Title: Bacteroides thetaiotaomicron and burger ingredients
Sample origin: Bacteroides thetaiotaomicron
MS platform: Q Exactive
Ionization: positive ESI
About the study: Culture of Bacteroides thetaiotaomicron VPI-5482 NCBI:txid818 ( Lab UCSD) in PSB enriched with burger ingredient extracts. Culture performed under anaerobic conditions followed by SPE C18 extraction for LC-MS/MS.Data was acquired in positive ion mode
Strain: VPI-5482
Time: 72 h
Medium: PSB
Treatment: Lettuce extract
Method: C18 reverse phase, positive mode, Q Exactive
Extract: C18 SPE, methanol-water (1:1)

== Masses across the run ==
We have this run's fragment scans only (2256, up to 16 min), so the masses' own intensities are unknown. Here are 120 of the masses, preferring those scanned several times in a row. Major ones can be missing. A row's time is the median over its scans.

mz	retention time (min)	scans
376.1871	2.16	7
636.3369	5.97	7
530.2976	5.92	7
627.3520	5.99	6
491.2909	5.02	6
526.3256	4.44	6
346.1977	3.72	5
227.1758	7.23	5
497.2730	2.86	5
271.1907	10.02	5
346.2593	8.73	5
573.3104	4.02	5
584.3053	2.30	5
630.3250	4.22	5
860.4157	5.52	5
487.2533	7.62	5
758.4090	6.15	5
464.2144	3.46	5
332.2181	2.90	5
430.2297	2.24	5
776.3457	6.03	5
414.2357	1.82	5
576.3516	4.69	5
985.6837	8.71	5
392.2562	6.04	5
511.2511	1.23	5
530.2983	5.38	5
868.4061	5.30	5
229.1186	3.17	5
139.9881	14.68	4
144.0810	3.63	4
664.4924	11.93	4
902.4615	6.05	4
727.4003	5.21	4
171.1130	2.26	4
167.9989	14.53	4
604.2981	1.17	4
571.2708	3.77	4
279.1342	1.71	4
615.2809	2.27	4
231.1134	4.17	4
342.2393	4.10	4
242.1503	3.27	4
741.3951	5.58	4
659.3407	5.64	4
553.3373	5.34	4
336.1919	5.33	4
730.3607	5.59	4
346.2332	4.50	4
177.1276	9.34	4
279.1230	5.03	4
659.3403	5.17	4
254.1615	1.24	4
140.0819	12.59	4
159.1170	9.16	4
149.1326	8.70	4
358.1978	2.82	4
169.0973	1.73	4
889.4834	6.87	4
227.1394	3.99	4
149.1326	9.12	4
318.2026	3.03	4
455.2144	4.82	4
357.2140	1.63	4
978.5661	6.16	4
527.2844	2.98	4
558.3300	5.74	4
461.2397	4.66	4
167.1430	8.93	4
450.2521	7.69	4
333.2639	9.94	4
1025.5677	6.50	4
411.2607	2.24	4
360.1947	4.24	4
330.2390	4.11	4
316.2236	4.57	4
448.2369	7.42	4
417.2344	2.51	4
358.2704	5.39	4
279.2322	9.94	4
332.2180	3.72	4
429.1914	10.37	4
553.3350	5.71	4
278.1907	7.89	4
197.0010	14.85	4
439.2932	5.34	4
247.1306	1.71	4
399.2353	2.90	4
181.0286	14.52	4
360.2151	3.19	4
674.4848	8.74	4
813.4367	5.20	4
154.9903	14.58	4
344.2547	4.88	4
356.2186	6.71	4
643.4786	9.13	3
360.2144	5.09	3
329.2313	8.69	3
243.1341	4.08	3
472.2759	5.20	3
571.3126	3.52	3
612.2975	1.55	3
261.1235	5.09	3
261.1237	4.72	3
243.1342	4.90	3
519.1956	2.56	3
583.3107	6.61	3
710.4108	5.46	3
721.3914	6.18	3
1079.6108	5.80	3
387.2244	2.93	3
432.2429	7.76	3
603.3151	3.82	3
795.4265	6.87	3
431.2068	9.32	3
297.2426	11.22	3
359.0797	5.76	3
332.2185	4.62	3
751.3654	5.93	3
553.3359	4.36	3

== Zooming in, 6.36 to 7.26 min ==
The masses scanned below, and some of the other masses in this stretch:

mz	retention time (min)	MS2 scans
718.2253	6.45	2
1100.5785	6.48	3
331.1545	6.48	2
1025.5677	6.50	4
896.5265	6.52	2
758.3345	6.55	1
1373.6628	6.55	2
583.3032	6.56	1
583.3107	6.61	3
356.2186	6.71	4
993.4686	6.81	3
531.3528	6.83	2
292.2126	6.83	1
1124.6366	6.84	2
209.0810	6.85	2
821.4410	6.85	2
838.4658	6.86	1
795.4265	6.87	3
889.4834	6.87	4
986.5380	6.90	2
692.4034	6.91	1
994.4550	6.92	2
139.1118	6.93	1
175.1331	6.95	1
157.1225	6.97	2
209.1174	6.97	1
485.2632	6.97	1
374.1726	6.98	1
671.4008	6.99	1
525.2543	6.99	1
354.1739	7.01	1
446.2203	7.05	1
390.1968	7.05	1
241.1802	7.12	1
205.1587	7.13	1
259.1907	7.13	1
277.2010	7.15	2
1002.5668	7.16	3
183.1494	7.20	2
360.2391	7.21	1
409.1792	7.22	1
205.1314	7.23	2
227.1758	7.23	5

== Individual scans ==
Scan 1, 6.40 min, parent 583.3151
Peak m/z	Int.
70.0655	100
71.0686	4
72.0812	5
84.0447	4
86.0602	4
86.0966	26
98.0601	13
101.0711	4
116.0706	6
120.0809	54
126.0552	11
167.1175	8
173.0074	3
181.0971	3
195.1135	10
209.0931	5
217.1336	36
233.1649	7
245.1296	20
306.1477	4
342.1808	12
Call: By mass alone: 126.0552 C6H8NO2+, 120.0809 C8H10N+, 98.0601 C5H8NO+, 86.0966 C5H12N+, 70.0655 C4H8N+. Often a marker: 120.0809 (phenylalanine immonium), 86.0966 (leucine or isoleucine immonium), 70.0655 (proline immonium); isomers are possible.

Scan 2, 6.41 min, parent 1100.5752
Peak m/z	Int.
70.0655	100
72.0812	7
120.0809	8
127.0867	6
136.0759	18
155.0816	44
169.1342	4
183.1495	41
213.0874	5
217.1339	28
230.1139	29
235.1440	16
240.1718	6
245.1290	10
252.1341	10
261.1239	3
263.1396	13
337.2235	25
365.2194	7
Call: Assigned ions: 230.1139 C9H16N3O4+, 217.1339 C13H17N2O+, 183.1495 C10H19N2O+, 155.0816 C7H11N2O2+, 136.0759 C8H10NO+, 70.0655 C4H8N+. [M+H]+ of C55H77N11O13; a weak lead is CCC(C)C(NC(=O)C1CCCN1C(=O)CNC(=O)C1CCCN1C(=O)C(Cc1ccccc1)NC(=O)C1CCCN1C(=O)C(Cc1ccc(O)cc1)NC(=O)C(N)C(C)C)C(=O)N1CCCC1C(=O)NC(CC(N)=O)C(=O)O or something close to it. Likely class: Carboxylic acids and derivatives.

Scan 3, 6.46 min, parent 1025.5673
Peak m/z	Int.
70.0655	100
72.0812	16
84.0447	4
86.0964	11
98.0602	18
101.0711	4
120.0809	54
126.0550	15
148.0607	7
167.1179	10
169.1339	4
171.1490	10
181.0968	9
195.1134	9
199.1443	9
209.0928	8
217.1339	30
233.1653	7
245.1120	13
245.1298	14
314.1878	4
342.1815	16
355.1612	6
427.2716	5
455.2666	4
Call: Fragment formulas: 120.0809 C8H10N+, 70.0655 C4H8N+. Best ion formula, uncertain: C50H77N10O13+.

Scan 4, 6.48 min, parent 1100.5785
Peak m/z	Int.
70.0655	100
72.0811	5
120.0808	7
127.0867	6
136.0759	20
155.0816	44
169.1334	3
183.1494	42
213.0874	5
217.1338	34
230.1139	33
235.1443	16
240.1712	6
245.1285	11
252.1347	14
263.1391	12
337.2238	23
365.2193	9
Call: Assigned product ions: 217.1338 C13H17N2O+, 183.1494 C10H19N2O+, 155.0816 C7H11N2O2+, 70.0655 C4H8N+. [M+H]+ of C55H77N11O13; a weak lead is CCC(C)C(NC(=O)C1CCCN1C(=O)CNC(=O)C1CCCN1C(=O)C(Cc1ccccc1)NC(=O)C1CCCN1C(=O)C(Cc1ccc(O)cc1)NC(=O)C(N)C(C)C)C(=O)N1CCCC1C(=O)NC(CC(N)=O)C(=O)O or something close to it. Likely class: Carboxylic acids and derivatives.

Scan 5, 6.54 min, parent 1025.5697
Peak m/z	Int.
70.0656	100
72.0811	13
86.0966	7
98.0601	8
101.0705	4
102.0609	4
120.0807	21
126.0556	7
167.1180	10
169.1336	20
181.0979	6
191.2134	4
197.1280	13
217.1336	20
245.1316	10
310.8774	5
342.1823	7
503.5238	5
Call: Peaks explained: 120.0807 C8H10N+, 70.0656 C4H8N+. Best ion formula, uncertain: C50H77N10O13+.

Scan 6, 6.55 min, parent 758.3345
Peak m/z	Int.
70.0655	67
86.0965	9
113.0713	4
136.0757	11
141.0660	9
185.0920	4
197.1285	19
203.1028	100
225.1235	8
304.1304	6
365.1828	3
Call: By mass alone: 141.0660 C6H9N2O2+, 136.0757 C8H10NO+, 86.0965 C5H12N+, 70.0655 C4H8N+. Often a marker: 70.0655 (proline immonium); isomers are possible.

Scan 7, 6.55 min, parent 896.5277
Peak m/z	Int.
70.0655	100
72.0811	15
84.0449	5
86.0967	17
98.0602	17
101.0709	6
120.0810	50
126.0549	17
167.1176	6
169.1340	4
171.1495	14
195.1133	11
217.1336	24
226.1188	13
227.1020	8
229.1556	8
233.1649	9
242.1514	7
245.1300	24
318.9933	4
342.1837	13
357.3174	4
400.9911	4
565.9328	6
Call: C45H70N9O10+; most likely C45H69N9O10 as [M+H]+. No structure assigned. Likely class: Carboxylic acids and derivatives.

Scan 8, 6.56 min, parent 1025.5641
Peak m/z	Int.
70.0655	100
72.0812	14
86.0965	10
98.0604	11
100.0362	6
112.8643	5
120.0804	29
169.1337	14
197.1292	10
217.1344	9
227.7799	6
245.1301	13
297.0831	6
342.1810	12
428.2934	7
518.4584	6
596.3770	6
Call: Assigned ions: 120.0804 C8H10N+, 70.0655 C4H8N+. C50H77N10O13+; most likely C50H76N10O13 as [M+H]+. No structure assigned.

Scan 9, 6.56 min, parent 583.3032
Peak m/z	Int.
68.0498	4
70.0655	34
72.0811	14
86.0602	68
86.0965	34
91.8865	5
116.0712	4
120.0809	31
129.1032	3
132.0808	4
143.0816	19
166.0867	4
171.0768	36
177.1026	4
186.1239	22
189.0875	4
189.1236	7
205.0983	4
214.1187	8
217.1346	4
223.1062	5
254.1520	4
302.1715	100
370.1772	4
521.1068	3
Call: By mass alone: 171.0768 C7H11N2O3+, 120.0809 C8H10N+, 86.0965 C5H12N+, 86.0602 C4H8NO+, 70.0655 C4H8N+. Often a marker: 120.0809 (phenylalanine immonium), 86.0965 (leucine or isoleucine immonium), 70.0655 (proline immonium); isomers are possible.

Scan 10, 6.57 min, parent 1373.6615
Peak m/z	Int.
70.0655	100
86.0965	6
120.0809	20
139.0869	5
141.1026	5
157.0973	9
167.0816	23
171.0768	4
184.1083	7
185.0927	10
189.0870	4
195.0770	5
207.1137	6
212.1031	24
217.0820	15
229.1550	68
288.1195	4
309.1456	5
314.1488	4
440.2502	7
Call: By mass alone: 167.0816 C8H11N2O2+, 157.0973 C7H13N2O2+, 120.0809 C8H10N+, 86.0965 C5H12N+, 70.0655 C4H8N+. Often a marker: 120.0809 (phenylalanine immonium), 70.0655 (proline immonium); isomers are possible.

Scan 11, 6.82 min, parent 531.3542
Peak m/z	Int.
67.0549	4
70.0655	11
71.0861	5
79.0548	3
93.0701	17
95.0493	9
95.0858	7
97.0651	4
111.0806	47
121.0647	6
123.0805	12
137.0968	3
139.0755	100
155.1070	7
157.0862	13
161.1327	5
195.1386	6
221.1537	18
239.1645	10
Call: By mass alone: 157.0862 C8H13O3+, 123.0805 C8H11O+, 111.0806 C7H11O+, 93.0701 C7H9+, 70.0655 C4H8N+. Ranked ion formulas (unconfirmed): C29H47N4O5+ 0.24.

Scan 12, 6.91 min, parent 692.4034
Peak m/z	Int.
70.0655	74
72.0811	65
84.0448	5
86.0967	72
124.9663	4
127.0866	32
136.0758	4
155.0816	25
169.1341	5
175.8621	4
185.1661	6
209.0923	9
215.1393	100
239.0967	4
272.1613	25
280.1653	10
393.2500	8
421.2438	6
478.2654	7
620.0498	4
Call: By mass alone: 155.0816 C7H11N2O2+, 127.0866 C6H11N2O+, 86.0967 C5H12N+, 72.0811 C4H10N+, 70.0655 C4H8N+. Often a marker: 86.0967 (leucine or isoleucine immonium), 70.0655 (proline immonium); isomers are possible.

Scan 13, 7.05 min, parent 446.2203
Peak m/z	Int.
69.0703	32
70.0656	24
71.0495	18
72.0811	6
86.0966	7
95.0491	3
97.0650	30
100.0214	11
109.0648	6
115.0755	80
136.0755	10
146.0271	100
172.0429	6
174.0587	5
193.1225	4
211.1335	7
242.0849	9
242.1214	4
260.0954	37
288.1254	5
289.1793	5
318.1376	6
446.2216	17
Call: Peaks explained: 260.0954 C11H18NO4S+, 146.0271 C5H8NO2S+, 115.0755 C6H11O2+, 97.0650 C6H9O+, 70.0656 C4H8N+, 69.0703 C5H9+. Best ion formula, uncertain: C21H36NO7S+.

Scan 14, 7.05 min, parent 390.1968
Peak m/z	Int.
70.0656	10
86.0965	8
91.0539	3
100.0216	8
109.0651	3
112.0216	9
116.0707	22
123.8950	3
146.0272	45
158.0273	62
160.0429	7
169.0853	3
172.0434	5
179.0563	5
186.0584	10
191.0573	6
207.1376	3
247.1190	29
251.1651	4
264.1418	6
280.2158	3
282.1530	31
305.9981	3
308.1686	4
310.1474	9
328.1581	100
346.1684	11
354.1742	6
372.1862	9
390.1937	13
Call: By mass alone: 116.0707 C5H10NO2+, 86.0965 C5H12N+, 70.0656 C4H8N+.

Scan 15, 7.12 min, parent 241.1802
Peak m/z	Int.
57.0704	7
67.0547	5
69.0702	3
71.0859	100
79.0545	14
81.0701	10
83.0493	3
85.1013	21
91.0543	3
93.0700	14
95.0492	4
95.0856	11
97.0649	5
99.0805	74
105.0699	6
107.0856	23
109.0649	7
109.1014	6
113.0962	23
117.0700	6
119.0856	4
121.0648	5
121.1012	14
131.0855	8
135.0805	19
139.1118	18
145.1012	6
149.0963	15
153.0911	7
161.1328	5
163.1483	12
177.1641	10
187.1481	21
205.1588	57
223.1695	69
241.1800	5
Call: Precursor loses H2O to 223.1695, 2 H2O to 205.1588, 3 H2O to 187.1481, CH2O2 + H2O to 177.1641. Assigned product ions: 99.0805 C6H11O+, 71.0859 C5H11+. A weak lead: FA 14:2;O, C14H24O3, [M+H]+.

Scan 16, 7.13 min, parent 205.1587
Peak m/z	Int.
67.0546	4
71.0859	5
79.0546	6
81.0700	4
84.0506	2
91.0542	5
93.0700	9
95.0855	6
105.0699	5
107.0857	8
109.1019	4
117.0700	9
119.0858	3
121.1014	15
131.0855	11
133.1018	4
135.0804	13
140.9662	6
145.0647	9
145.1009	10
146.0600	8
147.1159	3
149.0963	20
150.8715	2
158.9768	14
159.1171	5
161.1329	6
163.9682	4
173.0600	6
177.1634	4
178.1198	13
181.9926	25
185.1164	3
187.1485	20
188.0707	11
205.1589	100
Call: Precursor loses H2O to 187.1485, CO to 177.1634, C2H6O to 159.1171, C4H8 to 149.0963. Assigned ions: 187.1485 C14H19+, 149.0963 C10H13O+. Composition C14H21O+; not identified further.

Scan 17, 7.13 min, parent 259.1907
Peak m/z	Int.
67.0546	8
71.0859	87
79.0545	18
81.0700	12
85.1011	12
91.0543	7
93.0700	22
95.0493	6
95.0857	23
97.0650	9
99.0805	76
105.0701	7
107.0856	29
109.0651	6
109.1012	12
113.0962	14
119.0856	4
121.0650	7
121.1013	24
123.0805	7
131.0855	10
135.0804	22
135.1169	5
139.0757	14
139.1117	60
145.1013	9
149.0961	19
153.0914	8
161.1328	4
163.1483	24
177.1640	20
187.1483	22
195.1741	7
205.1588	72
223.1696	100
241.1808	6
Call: Precursor loses 2 H2O to 223.1696, 3 H2O to 205.1588. Fragments: 223.1696 C14H23O2+, 99.0805 C6H11O+, 71.0859 C5H11+. A weak lead: FA 14:1;O2, C14H26O4, [M+H]+.

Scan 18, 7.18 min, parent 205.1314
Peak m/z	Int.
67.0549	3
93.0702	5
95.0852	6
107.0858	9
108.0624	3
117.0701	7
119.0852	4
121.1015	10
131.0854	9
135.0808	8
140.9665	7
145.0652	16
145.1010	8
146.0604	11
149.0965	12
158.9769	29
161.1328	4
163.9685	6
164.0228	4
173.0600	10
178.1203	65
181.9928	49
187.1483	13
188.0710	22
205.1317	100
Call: Precursor loses HCN to 178.1203. Assigned ions: 178.1203 C9H17NNaO+, 149.0965 C10H13O+, 131.0854 C10H11+, 121.1015 C9H13+. Best ion formula, uncertain: C10H18N2NaO+.

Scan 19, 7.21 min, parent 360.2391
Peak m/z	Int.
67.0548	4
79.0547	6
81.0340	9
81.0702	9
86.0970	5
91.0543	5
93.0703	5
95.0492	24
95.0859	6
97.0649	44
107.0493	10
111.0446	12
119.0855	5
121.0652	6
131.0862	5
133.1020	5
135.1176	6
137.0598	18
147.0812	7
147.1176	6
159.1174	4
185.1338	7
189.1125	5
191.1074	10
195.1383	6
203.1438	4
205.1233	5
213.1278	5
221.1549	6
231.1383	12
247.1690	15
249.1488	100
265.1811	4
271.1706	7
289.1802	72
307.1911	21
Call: By mass alone: 137.0598 C8H9O2+, 111.0446 C6H7O2+, 107.0493 C7H7O+, 97.0649 C6H9O+, 95.0492 C6H7O+. Ranked ion formulas (unconfirmed): C18H34NO6+ 0.57.

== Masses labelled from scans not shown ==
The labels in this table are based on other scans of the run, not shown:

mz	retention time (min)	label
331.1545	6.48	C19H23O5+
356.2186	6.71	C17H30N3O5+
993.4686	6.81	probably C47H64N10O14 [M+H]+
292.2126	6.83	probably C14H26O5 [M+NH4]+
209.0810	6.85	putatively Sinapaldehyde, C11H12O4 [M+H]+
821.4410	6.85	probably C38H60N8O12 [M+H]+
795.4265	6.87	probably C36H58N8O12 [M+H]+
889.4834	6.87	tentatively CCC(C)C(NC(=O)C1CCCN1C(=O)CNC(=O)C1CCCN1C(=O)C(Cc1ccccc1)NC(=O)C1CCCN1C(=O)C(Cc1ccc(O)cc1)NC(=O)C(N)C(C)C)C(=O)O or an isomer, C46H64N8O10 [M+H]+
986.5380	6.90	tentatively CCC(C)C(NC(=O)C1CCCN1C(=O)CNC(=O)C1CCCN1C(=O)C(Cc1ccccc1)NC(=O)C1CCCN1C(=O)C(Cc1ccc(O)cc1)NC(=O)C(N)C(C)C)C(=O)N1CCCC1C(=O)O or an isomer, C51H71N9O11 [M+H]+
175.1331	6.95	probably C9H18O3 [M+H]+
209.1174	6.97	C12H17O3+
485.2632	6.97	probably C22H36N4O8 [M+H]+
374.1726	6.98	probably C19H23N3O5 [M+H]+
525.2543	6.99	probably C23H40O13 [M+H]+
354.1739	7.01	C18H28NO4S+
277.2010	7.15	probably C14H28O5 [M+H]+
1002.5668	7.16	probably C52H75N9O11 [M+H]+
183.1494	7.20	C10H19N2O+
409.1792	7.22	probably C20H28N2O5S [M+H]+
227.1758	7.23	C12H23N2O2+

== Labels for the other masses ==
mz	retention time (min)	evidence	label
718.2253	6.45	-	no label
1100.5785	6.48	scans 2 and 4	tentatively CCC(C)C(NC(=O)C1CCCN1C(=O)CNC(=O)C1CCCN1C(=O)C(Cc1ccccc1)NC(=O)C1CCCN1C(=O)C(Cc1ccc(O)cc1)NC(=O)C(N)C(C)C)C(=O)N1CCCC1C(=O)NC(CC(N)=O)C(=O)O or an isomer, C55H77N11O13 [M+H]+
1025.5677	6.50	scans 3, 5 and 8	probably C50H76N10O13 [M+H]+
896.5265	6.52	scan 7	probably C45H69N9O10 [M+H]+
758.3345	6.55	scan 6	no label
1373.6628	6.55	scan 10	no label
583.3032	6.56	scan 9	no label
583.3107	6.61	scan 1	no label
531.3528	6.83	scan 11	no label
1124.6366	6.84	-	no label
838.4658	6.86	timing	probably [M+NH4]+ of the molecule that gives 821.4410 (C38H60N8O12)
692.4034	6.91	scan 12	no label
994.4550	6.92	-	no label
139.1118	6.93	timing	probably [M+H-2H2O]+ of the molecule that gives 175.1331 (C9H18O3)
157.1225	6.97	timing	probably [M+H-H2O]+ of the molecule that gives 175.1331 (C9H18O3)
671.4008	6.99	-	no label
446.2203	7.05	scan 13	tentatively C21H36NO7S+
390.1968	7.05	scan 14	no label
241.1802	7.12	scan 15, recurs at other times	tentatively FA 14:2;O, C14H24O3 [M+H]+ (perhaps background, or a peak's tail)
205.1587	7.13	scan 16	C14H21O+
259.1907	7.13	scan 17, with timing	tentatively FA 14:1;O2, C14H26O4 [M+H]+, though it may just be [M+H-H2O]+ of the molecule that gives 277.2010 (C14H28O5)
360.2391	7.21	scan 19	no label
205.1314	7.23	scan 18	tentatively C10H18N2NaO+

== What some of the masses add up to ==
- At 6.85 min, 2 masses probably come from one molecule, C38H60N8O12: 821.4410 [M+H]+ and 838.4658 [M+NH4]+.
- At 6.95 min, 3 masses probably come from one molecule, C9H18O3: 175.1331 [M+H]+, 157.1225 [M+H-H2O]+ and 139.1118 [M+H-2H2O]+.